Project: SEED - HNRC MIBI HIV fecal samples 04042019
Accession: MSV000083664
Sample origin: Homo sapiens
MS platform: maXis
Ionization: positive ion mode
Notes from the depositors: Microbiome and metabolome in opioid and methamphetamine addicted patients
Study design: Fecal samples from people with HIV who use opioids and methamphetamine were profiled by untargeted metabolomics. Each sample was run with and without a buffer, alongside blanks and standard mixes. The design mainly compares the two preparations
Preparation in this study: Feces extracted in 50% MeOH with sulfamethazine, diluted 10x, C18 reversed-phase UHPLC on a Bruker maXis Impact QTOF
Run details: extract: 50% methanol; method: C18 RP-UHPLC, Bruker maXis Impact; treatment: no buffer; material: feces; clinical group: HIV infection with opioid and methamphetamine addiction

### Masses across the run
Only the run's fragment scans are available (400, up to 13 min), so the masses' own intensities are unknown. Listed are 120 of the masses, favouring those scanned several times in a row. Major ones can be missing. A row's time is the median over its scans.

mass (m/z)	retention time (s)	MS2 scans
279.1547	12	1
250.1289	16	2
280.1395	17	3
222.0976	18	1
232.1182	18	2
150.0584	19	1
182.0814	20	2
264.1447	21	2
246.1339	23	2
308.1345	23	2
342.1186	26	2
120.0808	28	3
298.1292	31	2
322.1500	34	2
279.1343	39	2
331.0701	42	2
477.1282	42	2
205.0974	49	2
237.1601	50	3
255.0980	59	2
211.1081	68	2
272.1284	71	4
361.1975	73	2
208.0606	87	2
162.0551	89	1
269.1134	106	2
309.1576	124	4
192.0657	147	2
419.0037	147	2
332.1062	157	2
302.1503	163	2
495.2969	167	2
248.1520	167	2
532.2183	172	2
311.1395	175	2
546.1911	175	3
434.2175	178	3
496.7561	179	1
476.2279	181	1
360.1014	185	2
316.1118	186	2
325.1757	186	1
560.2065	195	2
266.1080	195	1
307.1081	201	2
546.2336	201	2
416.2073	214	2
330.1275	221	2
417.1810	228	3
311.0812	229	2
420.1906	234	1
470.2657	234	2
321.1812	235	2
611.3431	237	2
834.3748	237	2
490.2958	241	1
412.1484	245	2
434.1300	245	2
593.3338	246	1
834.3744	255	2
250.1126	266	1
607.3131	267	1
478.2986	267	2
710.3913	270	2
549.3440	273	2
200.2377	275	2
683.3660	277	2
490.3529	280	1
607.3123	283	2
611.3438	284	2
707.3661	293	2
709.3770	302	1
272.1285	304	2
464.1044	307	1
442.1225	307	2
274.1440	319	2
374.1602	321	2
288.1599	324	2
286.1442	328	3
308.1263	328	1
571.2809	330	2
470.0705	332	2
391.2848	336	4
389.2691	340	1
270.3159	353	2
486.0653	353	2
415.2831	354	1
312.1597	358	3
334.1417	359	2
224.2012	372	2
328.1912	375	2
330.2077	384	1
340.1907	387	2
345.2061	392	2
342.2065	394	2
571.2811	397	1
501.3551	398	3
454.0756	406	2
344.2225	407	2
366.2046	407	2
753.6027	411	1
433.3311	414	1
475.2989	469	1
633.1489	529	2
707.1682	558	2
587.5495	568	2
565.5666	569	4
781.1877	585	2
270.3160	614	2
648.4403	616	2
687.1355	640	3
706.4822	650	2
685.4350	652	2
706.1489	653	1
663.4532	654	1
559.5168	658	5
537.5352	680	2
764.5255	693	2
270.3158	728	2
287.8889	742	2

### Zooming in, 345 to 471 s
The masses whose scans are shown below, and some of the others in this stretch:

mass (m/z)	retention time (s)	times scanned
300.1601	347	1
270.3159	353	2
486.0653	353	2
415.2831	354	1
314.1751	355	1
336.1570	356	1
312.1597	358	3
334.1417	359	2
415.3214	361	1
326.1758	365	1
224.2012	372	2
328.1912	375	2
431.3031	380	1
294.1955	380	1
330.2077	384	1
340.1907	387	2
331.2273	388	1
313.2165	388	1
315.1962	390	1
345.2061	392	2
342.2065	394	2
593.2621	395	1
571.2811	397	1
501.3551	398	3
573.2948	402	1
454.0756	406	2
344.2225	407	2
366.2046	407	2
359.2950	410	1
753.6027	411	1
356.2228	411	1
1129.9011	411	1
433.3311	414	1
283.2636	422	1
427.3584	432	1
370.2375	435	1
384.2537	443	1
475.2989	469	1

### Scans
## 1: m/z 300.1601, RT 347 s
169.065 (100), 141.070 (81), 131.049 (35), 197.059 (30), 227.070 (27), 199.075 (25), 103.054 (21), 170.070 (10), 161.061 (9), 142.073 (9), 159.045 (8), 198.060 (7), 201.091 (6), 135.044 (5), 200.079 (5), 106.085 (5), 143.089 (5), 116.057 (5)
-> Composition C18H22NO3+; not identified further. Likely class: Benzodioxoles.
Peaks: m/z 103.054 C8H7+ (C10H15NO3 lost) | m/z 131.049 C9H7O+ (C9H15NO2 lost) | m/z 135.044 C8H7O2+ (C10H15NO lost) | m/z 141.070 C11H9+ (C7H13NO3 lost) | m/z 159.045 C10H7O2+ (C8H15NO lost) | m/z 161.061 C10H9O2+ (C8H13NO lost) | m/z 169.065 C12H9O+ (C6H13NO2 lost) | m/z 197.059 C13H9O2+ (C5H13NO lost) | m/z 199.075 C13H11O2+ (C5H11NO lost) | m/z 201.091 C13H13O2+ (C5H9NO lost) | m/z 227.070 C14H11O3+ (C4H11N lost)

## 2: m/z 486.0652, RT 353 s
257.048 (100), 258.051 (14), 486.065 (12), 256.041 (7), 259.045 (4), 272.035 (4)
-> Composition C21H19F3NO5S2+; not identified further. Likely class: Benzene and substituted derivatives.
Peaks: m/z 257.048 C11H13O5S+ | m/z 486.065 precursor

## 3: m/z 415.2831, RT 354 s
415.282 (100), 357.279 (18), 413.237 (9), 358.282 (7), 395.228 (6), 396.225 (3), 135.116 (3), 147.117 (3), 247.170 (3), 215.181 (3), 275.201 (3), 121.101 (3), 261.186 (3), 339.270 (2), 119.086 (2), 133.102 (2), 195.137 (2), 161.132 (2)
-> [M+Na]+ of C24H40O4: ChenoDeoxyCholic acid, CC(CCC(=O)O)C1CCC2C3C(O)CC4CC(O)CCC4(C)C3CCC12C, or an isomer much like it. Likely class: Steroids and steroid derivatives.
Peaks: m/z 119.086 C9H11+ | m/z 121.101 C9H13+ | m/z 133.102 C10H13+ | m/z 135.116 C10H15+ | m/z 147.117 C11H15+ | m/z 161.132 C12H17+ | m/z 247.170 C16H23O2+ (C8H17NaO2 lost) | m/z 261.186 C17H25O2+ (C7H15NaO2 lost) | m/z 275.201 C18H27O2+ (C6H13NaO2 lost) | m/z 357.279 C24H37O2+ | m/z 415.282 precursor

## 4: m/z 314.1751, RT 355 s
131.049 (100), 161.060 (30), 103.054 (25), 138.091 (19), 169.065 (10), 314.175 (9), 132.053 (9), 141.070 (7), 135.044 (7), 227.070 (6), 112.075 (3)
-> Composition C19H24NO3+; not identified further. Likely class: Benzodioxoles.
Peaks: m/z 103.054 C8H7+ | m/z 131.049 C9H7O+ (C10H17NO2 lost) | m/z 135.044 C8H7O2+ (C11H17NO lost) | m/z 138.091 C8H12NO+ (C11H12O2 lost) | m/z 141.070 C11H9+ (C8H15NO3 lost) | m/z 161.060 C10H9O2+ (C9H15NO lost) | m/z 169.065 C12H9O+ (C7H15NO2 lost) | m/z 227.070 C14H11O3+ (C5H13N lost) | m/z 314.175 precursor

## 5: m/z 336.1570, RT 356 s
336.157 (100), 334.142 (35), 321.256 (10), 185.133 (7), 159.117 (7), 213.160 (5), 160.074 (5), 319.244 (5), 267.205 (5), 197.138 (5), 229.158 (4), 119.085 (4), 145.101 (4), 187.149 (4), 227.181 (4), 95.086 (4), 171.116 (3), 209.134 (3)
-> Ion formula probably C19H23NNaO3+.

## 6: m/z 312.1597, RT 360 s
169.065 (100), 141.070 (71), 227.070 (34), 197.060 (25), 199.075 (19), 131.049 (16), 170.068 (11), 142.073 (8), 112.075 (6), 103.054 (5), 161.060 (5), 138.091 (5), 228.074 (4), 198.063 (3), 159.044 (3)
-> Composition C19H22NO3+; not identified further. Likely class: Benzodioxoles.
Peaks: m/z 103.054 C8H7+ | m/z 112.075 C6H10NO+ | m/z 131.049 C9H7O+ (C10H15NO2 lost) | m/z 138.091 C8H12NO+ (C11H10O2 lost) | m/z 141.070 C11H9+ (C8H13NO3 lost) | m/z 161.060 C10H9O2+ (C9H13NO lost) | m/z 169.065 C12H9O+ (C7H13NO2 lost) | m/z 197.060 C13H9O2+ (C6H13NO lost) | m/z 199.075 C13H11O2+ (C6H11NO lost) | m/z 227.070 C14H11O3+ (C5H11N lost)

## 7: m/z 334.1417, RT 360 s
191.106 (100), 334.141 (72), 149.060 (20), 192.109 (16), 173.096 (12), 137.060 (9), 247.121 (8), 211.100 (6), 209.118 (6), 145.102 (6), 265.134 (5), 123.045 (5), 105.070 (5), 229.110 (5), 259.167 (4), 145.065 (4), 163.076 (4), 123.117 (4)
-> [M+Na]+ of C19H21NO3; best candidate, uncertain: Piperettine, O=C(C=CC=CC=Cc1ccc2c(c1)OCO2)N1CCCCC1. Likely class: Benzodioxoles. This ion alone may not settle the call.
Peaks: m/z 105.070 C8H9+ | m/z 123.117 C9H15+ | m/z 137.060 C8H9O2+ (C11H12NNaO lost) | m/z 145.065 C10H9O+ (C9H12NNaO2 lost) | m/z 145.102 C11H13+ (C8H8NNaO3 lost) | m/z 149.060 C9H9O2+ (C10H12NNaO lost) | m/z 163.076 C10H11O2+ (C9H10NNaO lost) | m/z 173.096 C12H13O+ (C7H8NNaO2 lost) | m/z 191.106 C12H15O2+ (C7H6NNaO lost) | m/z 334.141 precursor

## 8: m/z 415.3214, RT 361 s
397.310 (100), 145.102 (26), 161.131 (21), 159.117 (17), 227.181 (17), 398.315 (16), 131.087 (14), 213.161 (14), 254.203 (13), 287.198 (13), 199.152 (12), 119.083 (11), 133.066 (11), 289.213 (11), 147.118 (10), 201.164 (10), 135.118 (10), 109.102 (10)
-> Ion formula probably C27H43O3+. May be an in-source fragment.
Peaks: m/z 145.102 C11H13+ | m/z 147.118 C11H15+ | m/z 159.117 C12H15+ | m/z 161.131 C12H17+ | m/z 201.164 C15H21+ | m/z 254.203 C19H26+• | m/z 397.310 C27H41O2+ (H2O lost)

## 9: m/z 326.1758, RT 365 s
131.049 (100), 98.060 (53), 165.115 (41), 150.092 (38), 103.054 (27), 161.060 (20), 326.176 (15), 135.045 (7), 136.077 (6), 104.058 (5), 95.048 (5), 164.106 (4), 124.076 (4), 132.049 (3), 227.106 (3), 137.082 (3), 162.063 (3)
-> [M+H]+ of C20H23NO3, probably O=C(C=CC=CCCC=Cc1ccc2c(c1)OCO2)N1CCCC1. Likely class: Benzodioxoles.
Peaks: m/z 98.060 C5H8NO+ (*C(=O)N1CCCC1) | m/z 103.054 C8H7+ | m/z 131.049 C9H7O+ (C11H17NO2 lost) | m/z 135.045 C8H7O2+ (C12H17NO lost) | m/z 150.092 C9H12NO+ (*C=CC=CC(=O)N1CCCC1) | m/z 161.060 C10H9O2+ (*CC=Cc1ccc2c(c1)OCO2) | m/z 164.106 C10H14NO+ (*CC=CC=CC(=O)N1CCCC1) | m/z 165.115 C10H15NO+• | m/z 326.176 precursor
Chance of each structure for C20H23NO3 [M+H]+: O=C(C=CC=CCCC=Cc1ccc2c(c1)OCO2)N1CCCC1 0.70 | something else 0.30

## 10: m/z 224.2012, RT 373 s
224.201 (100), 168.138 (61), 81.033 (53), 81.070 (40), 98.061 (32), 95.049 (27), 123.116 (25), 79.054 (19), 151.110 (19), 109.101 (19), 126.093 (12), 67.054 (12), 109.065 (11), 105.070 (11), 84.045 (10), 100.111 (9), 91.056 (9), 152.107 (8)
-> Probably FA 10:2 amide of isobutylamine, C14H25NO, as [M+H]+.
Peaks: m/z 67.054 C5H7+ (C9H19NO lost) | m/z 79.054 C6H7+ (C8H19NO lost) | m/z 81.033 C5H5O+ (C9H21N lost) | m/z 81.070 C6H9+ (C8H17NO lost) | m/z 84.045 C4H6NO+ (C10H20 lost) | m/z 95.049 C6H7O+ (C8H19N lost) | m/z 98.061 C5H8NO+ (C9H18 lost) | m/z 105.070 C8H9+ | m/z 109.065 C7H9O+ (C7H17N lost) | m/z 109.101 C8H13+ (C6H13NO lost) | m/z 123.116 C9H15+ (C5H11NO lost) | m/z 152.107 C9H14NO+ (C5H12 lost) | m/z 168.138 C10H18NO+ (C4H8 lost) | m/z 224.201 precursor

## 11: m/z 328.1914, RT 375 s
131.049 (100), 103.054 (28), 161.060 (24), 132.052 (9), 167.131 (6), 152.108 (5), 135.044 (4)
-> Composition C20H26NO3+; not identified further. Likely class: Benzodioxoles.
Peaks: m/z 103.054 C8H7+ | m/z 131.049 C9H7O+ (C11H19NO2 lost) | m/z 161.060 C10H9O2+ (C10H17NO lost)

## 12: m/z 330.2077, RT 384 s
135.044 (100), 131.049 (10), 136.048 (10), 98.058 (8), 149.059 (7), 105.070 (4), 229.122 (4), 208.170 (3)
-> Composition C20H28NO3+; not identified further. Likely class: Benzodioxoles.
Peaks: m/z 105.070 C8H9+ | m/z 131.049 C9H7O+ (C11H21NO2 lost) | m/z 135.044 C8H7O2+ (C12H21NO lost) | m/z 149.059 C9H9O2+ (C11H19NO lost) | m/z 229.122 C15H17O2+ (C5H11NO lost)

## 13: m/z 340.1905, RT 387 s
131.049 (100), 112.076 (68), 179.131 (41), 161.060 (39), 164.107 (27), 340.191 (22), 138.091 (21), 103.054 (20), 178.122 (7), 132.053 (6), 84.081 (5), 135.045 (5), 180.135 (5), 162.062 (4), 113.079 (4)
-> Composition C21H26NO3+; not identified further. Likely class: Benzodioxoles.
Peaks: m/z 84.081 C5H10N+ | m/z 103.054 C8H7+ | m/z 112.076 C6H10NO+ | m/z 131.049 C9H7O+ | m/z 135.045 C8H7O2+ | m/z 138.091 C8H12NO+ | m/z 161.060 C10H9O2+ (C11H17NO lost) | m/z 164.107 C10H14NO+ (C11H12O2 lost) | m/z 178.122 C11H16NO+ (C10H10O2 lost) | m/z 179.131 C11H17NO+• | m/z 340.191 precursor

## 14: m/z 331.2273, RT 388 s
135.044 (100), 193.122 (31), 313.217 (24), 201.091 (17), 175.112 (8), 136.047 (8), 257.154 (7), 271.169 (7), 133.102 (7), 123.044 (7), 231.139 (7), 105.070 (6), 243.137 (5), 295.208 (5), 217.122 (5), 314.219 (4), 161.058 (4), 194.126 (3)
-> Composition C21H31O3+; not identified further.
Peaks: m/z 105.070 C8H9+ | m/z 123.044 C7H7O2+ | m/z 133.102 C10H13+ (C11H18O3 lost) | m/z 135.044 C8H7O2+ (C13H24O lost) | m/z 175.112 C12H15O+ (C9H16O2 lost) | m/z 193.122 C12H17O2+ (C9H14O lost) | m/z 201.091 C13H13O2+ (C8H18O lost) | m/z 217.122 C14H17O2+ (C7H14O lost) | m/z 243.137 C16H19O2+ (C5H12O lost) | m/z 257.154 C17H21O2+ (C4H10O lost) | m/z 271.169 C18H23O2+ (C3H8O lost) | m/z 313.217 C21H29O2+ (H2O lost)

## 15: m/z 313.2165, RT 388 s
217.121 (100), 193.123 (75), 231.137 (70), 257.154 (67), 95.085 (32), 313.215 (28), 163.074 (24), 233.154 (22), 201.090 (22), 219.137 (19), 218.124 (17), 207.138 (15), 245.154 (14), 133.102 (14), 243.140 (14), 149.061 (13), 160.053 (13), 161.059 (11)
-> Composition C21H29O2+; not identified further.
Peaks: m/z 95.085 C7H11+ | m/z 161.059 C10H9O2+ (C11H20 lost) | m/z 193.123 C12H17O2+ (C9H12 lost) | m/z 201.090 C13H13O2+ (C8H16 lost) | m/z 207.138 C13H19O2+ (C8H10 lost) | m/z 219.137 C14H19O2+ (C7H10 lost) | m/z 231.137 C15H19O2+ (C6H10 lost) | m/z 233.154 C15H21O2+ (C6H8 lost) | m/z 245.154 C16H21O2+ (C5H8 lost) | m/z 257.154 C17H21O2+ (C4H8 lost) | m/z 313.215 precursor
Chance of each structure for C21H30O3 [M+H-H2O]+: 11-Hydroxy-THC, CCCCCc1cc(O)c2c(c1)OC(C)(C)C1CCC(CO)=CC21 0.31 | 7-Hydroxycannabidiol, C=C(C)C1CCC(CO)=CC1c1c(O)cc(CCCCC)cc1O 0.14 | Cannabielsoin, C=C(C)C1CCC(C)(O)C2Oc3cc(CCCCC)cc(O)c3C12 0.12 | 6beta-hydroxycannabidiol, C=C(C)C1CC(O)C(C)=CC1c1c(O)cc(CCCCC)cc1O 0.09 | CCCCCc1cc(O)c2c(c1)OC(C)(CC(O)C=C(C)C)C=C2 0.06 | something else 0.28

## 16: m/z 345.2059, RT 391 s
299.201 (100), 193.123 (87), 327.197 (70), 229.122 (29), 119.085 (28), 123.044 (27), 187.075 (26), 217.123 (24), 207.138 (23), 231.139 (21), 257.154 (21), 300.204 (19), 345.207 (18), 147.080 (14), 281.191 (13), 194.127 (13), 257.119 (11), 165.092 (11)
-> [M+H]+ of C21H28O4; best candidate, uncertain: 11-Nor-9-carboxy-.DELTA.9-THC, CCCCCc1cc(O)c2c(c1)OC(C)(C)C1CCC(C(=O)O)=CC21.
Peaks: m/z 119.085 C9H11+ | m/z 123.044 C7H7O2+ | m/z 147.080 C10H11O+ (C11H18O3 lost) | m/z 165.092 C10H13O2+ (C11H16O2 lost) | m/z 187.075 C12H11O2+ (C9H18O2 lost) | m/z 193.123 C12H17O2+ (C9H12O2 lost) | m/z 207.138 C13H19O2+ (C8H10O2 lost) | m/z 217.123 C14H17O2+ (C7H12O2 lost) | m/z 229.122 C15H17O2+ (C6H12O2 lost) | m/z 257.154 C17H21O2+ (C4H8O2 lost) | m/z 299.201 C20H27O2+ (CH2O2 lost) | m/z 345.207 precursor
Chance of each structure for C21H28O4 [M+H]+: 11-Nor-9-carboxy-.DELTA.9-THC, CCCCCc1cc(O)c2c(c1)OC(C)(C)C1CCC(C(=O)O)=CC21 0.63 | C=C(C)C1CCC(C(=O)O)=CC1c1c(O)cc(CCCCC)cc1O 0.14 | something else 0.23

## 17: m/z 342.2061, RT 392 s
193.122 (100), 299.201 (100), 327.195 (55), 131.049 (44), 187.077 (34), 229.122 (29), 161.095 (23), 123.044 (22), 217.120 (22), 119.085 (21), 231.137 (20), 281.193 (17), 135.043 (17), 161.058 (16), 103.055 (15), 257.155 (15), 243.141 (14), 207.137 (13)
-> Composition C21H28NO3+; not identified further. Likely class: Benzodioxoles. A better scan would help confirm this.
Peaks: m/z 119.085 C9H11+ | m/z 123.044 C7H7O2+ | m/z 131.049 C9H7O+ | m/z 135.043 C8H7O2+ | m/z 193.122 C12H17O2+ (C9H11NO lost) | m/z 207.137 C13H19O2+ (C8H9NO lost) | m/z 229.122 C15H17O2+ (C6H11NO lost) | m/z 231.137 C15H19O2+ (C6H9NO lost) | m/z 299.201 C20H27O2+ (HNCO lost)

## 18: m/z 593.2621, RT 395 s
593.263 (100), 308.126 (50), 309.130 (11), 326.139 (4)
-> Composition C34H38N2NaO6+; not identified further.
Peaks: m/z 308.126 C17H19NNaO3+ | m/z 326.139 C19H20NO4+ | m/z 593.263 precursor

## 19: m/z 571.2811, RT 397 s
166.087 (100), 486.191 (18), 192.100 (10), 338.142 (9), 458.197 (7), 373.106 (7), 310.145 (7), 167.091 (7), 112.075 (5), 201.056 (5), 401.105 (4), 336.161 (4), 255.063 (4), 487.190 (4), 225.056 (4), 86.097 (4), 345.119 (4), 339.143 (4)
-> Ion C34H39N2O6+, likely [M+H]+ of C34H38N2O6; structure open. Likely class: Benzodioxoles.
Peaks: m/z 112.075 C6H10NO+ | m/z 166.087 C9H12NO2+ | m/z 310.145 C19H20NO3+ | m/z 373.106 C23H17O5+ (C11H22N2O lost) | m/z 458.197 C28H28NO5+ (C6H11NO lost) | m/z 486.191 C29H28NO6+ (C5H11N lost)
Chance of each structure for C34H38N2O6 [M+H]+: O=C(C1C=CC(c2ccc3c(c2)OCO3)C(C=Cc2ccc3c(c2)OCO3)C1C(=O)N1CCCCC1)N1CCCCC1 0.10 | O=C(C1C(C=Cc2ccc3c(c2)OCO3)C(C=Cc2ccc3c(c2)OCO3)C1C(=O)N1CCCCC1)N1CCCCC1 0.10 | O=C(C1C=CC(c2ccc3c(c2)OCO3)C(C(=O)N2CCCCC2)C1C=Cc1ccc2c(c1)OCO2)N1CCCCC1 0.05 | O=C(C1C(C=CC=Cc2ccc3c(c2)OCO3)C(c2ccc3c(c2)OCO3)C1C(=O)N1CCCCC1)N1CCCCC1 (in silico) 0.03 | something else 0.72

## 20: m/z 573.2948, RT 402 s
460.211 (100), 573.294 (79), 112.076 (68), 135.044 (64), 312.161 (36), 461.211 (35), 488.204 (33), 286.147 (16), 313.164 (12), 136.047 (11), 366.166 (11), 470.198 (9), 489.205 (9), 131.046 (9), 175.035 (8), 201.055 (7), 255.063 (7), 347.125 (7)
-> Ion C34H41N2O6+, likely [M+H]+ of C34H40N2O6; structure open. Likely class: Benzodioxoles.
Peaks: m/z 112.076 C6H10NO+ | m/z 135.044 C8H7O2+ | m/z 175.035 C5H7N2O5+ | m/z 201.055 C12H9O3+ | m/z 286.147 C20H18N2+• | m/z 460.211 C28H30NO5+ (C6H11NO lost) | m/z 461.211 C32H29O3+ | m/z 573.294 precursor
Chance of each structure for C34H40N2O6 [M+H]+: O=C(C1C=CC(c2ccc3c(c2)OCO3)C(C(=O)N2CCCCC2)C1CCc1ccc2c(c1)OCO2)N1CCCCC1 0.27 | O=C(C=CC1C(CCc2ccc3c(c2)OCO3)C(C(=O)N2CCCCC2)C1c1ccc2c(c1)OCO2)N1CCCCC1 0.06 | O=C(C1C=CC(c2ccc3c(c2)OCO3)C(CCc2ccc3c(c2)OCO3)C1C(=O)N1CCCCC1)N1CCCCC1 (in silico) 0.05 | something else 0.62

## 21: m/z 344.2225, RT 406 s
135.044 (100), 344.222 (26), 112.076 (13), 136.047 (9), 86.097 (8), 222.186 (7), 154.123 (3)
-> Putatively Piperolein B (C21H29NO3, [M+H]+): O=C(CCCCCCC=Cc1ccc2c(c1)OCO2)N1CCCCC1. Class: Organoheterocyclic compounds / Benzodioxoles.
Peaks: m/z 86.097 C5H12N+ (*N1CCCCC1) | m/z 112.076 C6H10NO+ (*C(=O)N1CCCCC1) | m/z 135.044 C8H7O2+ | m/z 154.123 C9H16NO+ (*CCCC(=O)N1CCCCC1) | m/z 222.186 C14H24NO+ (*C=CCCCCCCC(=O)N1CCCCC1) | m/z 344.222 precursor

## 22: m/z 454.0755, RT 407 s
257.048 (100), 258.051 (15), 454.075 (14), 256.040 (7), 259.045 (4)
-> Composition C21H19F3NO3S2+; not identified further.

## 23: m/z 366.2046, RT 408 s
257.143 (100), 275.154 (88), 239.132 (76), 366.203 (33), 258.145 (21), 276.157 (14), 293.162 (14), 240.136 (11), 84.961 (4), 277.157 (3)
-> Appears at about the same time as scan 21, and together they fit one molecule, C21H29NO3, as [M+H]+ there and [M+Na]+ here. So this ion is probably C21H29NNaO3+.

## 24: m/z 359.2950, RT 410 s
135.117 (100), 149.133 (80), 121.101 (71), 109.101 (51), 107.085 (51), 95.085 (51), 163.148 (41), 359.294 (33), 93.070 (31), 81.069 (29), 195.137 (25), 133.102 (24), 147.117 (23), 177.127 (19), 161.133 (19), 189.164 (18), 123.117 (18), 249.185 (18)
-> Composition C24H39O2+; not identified further. Likely class: Steroids and steroid derivatives.
Peaks: m/z 81.069 C6H9+ | m/z 93.070 C7H9+ | m/z 95.085 C7H11+ | m/z 107.085 C8H11+ | m/z 109.101 C8H13+ | m/z 121.101 C9H13+ | m/z 123.117 C9H15+ | m/z 133.102 C10H13+ | m/z 135.117 C10H15+ | m/z 147.117 C11H15+ | m/z 149.133 C11H17+ | m/z 161.133 C12H17+ (C12H22O2 lost) | m/z 163.148 C12H19+ (C12H20O2 lost) | m/z 177.127 C12H17O+ (C12H22O lost) | m/z 189.164 C14H21+ (C10H18O2 lost) | m/z 195.137 C12H19O2+ (C12H20 lost) | m/z 249.185 C16H25O2+ (C8H14 lost) | m/z 359.294 precursor

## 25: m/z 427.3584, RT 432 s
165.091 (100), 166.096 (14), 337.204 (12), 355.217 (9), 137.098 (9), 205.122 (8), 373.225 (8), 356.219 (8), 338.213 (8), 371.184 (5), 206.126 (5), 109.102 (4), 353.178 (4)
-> Ion formula probably C29H47O2+.
Peaks: m/z 165.091 C10H13O2+ | m/z 205.122 C13H17O2+
Chance of each structure for C29H46O2 [M+H]+: CC(C)=CCCC(C)=CCCC(C)CCCC1(C)CCc2c(C)c(O)c(C)c(C)c2O1 0.44 | CC(C)=CCCC(C)=CCCC(C)=CCCC(C)CCc1c(C)c(O)c(C)c(C)c1O 0.04 | something else 0.52

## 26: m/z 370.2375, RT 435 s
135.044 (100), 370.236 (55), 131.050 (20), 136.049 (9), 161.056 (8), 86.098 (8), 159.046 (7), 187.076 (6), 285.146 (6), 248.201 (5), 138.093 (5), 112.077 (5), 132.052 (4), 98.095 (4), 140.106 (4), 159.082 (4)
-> Tentative formulas, best first: C23H32NO3+ 0.73. If right, neutral C23H31NO3, [M+H]+. Under C23H32NO3+: fragments: 248.201 C16H26NO+, 187.076 C12H11O2+, 135.044 C8H7O2+, 131.050 C9H7O+. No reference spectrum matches.

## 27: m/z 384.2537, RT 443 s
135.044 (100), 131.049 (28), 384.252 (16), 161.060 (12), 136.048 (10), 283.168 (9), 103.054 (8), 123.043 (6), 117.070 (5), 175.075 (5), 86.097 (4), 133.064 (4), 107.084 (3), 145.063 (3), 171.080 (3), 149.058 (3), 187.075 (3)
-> [M+H]+, C24H33NO3, CC(C)CNC(=O)C=CC=CCCCCCCC=Cc1ccc2c(c1)OCO2, guineensine [level 2] Chain isomers are possible. Class: Benzodioxoles.
Peaks: m/z 86.097 C5H12N+ | m/z 103.054 C8H7+ | m/z 117.070 C9H9+ | m/z 123.043 C7H7O2+ | m/z 131.049 C9H7O+ | m/z 135.044 C8H7O2+ | m/z 161.060 C10H9O2+ | m/z 171.080 C12H11O+ | m/z 175.075 C11H11O2+ | m/z 187.075 C12H11O2+ (C12H23NO lost) | m/z 384.252 precursor

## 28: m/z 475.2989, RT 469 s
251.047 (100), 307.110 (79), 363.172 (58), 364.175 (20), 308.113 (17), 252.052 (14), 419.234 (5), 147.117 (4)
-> Ion C28H44O4P+, likely [M+H]+ of C28H43O4P; structure open. Likely class: Organic phosphoric acids and derivatives.
Peaks: m/z 251.047 C12H12O4P+ | m/z 307.110 C16H20O4P+ (C12H24 lost) | m/z 363.172 C20H28O4P+ (C8H16 lost) | m/z 419.234 C24H36O4P+ (C4H8 lost)

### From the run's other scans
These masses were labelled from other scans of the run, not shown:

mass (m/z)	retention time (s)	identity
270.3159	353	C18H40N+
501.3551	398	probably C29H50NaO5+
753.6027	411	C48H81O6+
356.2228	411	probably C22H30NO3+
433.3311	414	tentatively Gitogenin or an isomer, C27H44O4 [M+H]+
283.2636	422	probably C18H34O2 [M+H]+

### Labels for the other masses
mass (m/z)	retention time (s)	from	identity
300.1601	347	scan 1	C18H22NO3+
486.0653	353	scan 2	C21H19F3NO5S2+
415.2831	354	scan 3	ChenoDeoxyCholic acid or an isomer, C24H40O4 [M+Na]+
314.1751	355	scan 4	C19H24NO3+
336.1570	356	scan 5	tentatively C19H23NNaO3+
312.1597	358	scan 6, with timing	probably [M+H]+ of the molecule that gives 334.1417 (tentatively Piperettine)
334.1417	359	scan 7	tentatively Piperettine, C19H21NO3 [M+Na]+
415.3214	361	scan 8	tentatively C27H43O3+
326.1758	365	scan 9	likely O=C(C=CC=CCCC=Cc1ccc2c(c1)OCO2)N1CCCC1, C20H23NO3 [M+H]+
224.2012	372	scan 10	likely FA 10:2 amide of isobutylamine, C14H25NO [M+H]+
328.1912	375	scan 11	C20H26NO3+
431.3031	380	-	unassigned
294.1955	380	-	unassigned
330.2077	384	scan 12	C20H28NO3+
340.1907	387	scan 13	C21H26NO3+
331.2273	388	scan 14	C21H31O3+
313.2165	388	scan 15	C21H29O2+
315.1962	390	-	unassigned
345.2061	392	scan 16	tentatively 11-Nor-9-carboxy-.DELTA.9-THC, C21H28O4 [M+H]+
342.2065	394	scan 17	probably C21H28NO3+
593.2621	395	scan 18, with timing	probably [M+Na]+ of the molecule that gives 571.2811 (C34H38N2O6)
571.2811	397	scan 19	probably C34H38N2O6 [M+H]+
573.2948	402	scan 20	probably C34H40N2O6 [M+H]+
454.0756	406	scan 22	probably C21H19F3NO3S2+
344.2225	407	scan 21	putatively Piperolein B, C21H29NO3 [M+H]+
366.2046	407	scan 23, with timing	probably [M+Na]+ of the molecule that gives 344.2225 (putatively Piperolein B)
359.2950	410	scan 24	C24H39O2+
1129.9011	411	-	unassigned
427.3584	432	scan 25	tentatively C29H47O2+
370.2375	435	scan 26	unassigned
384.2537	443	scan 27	putatively guineensine or an isomer, C24H33NO3 [M+H]+
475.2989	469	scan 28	probably C28H43O4P [M+H]+

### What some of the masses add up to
- At 359 s, 2 masses probably come from one molecule, tentatively Piperettine (C19H21NO3): 334.1417 [M+Na]+ and 312.1597 [M+H]+.
- At 397 s, 2 masses probably come from one molecule, C34H38N2O6: 571.2811 [M+H]+ and 593.2621 [M+Na]+.
- At 407 s, 2 masses probably come from one molecule, putatively Piperolein B (C21H29NO3): 344.2225 [M+H]+ and 366.2046 [M+Na]+.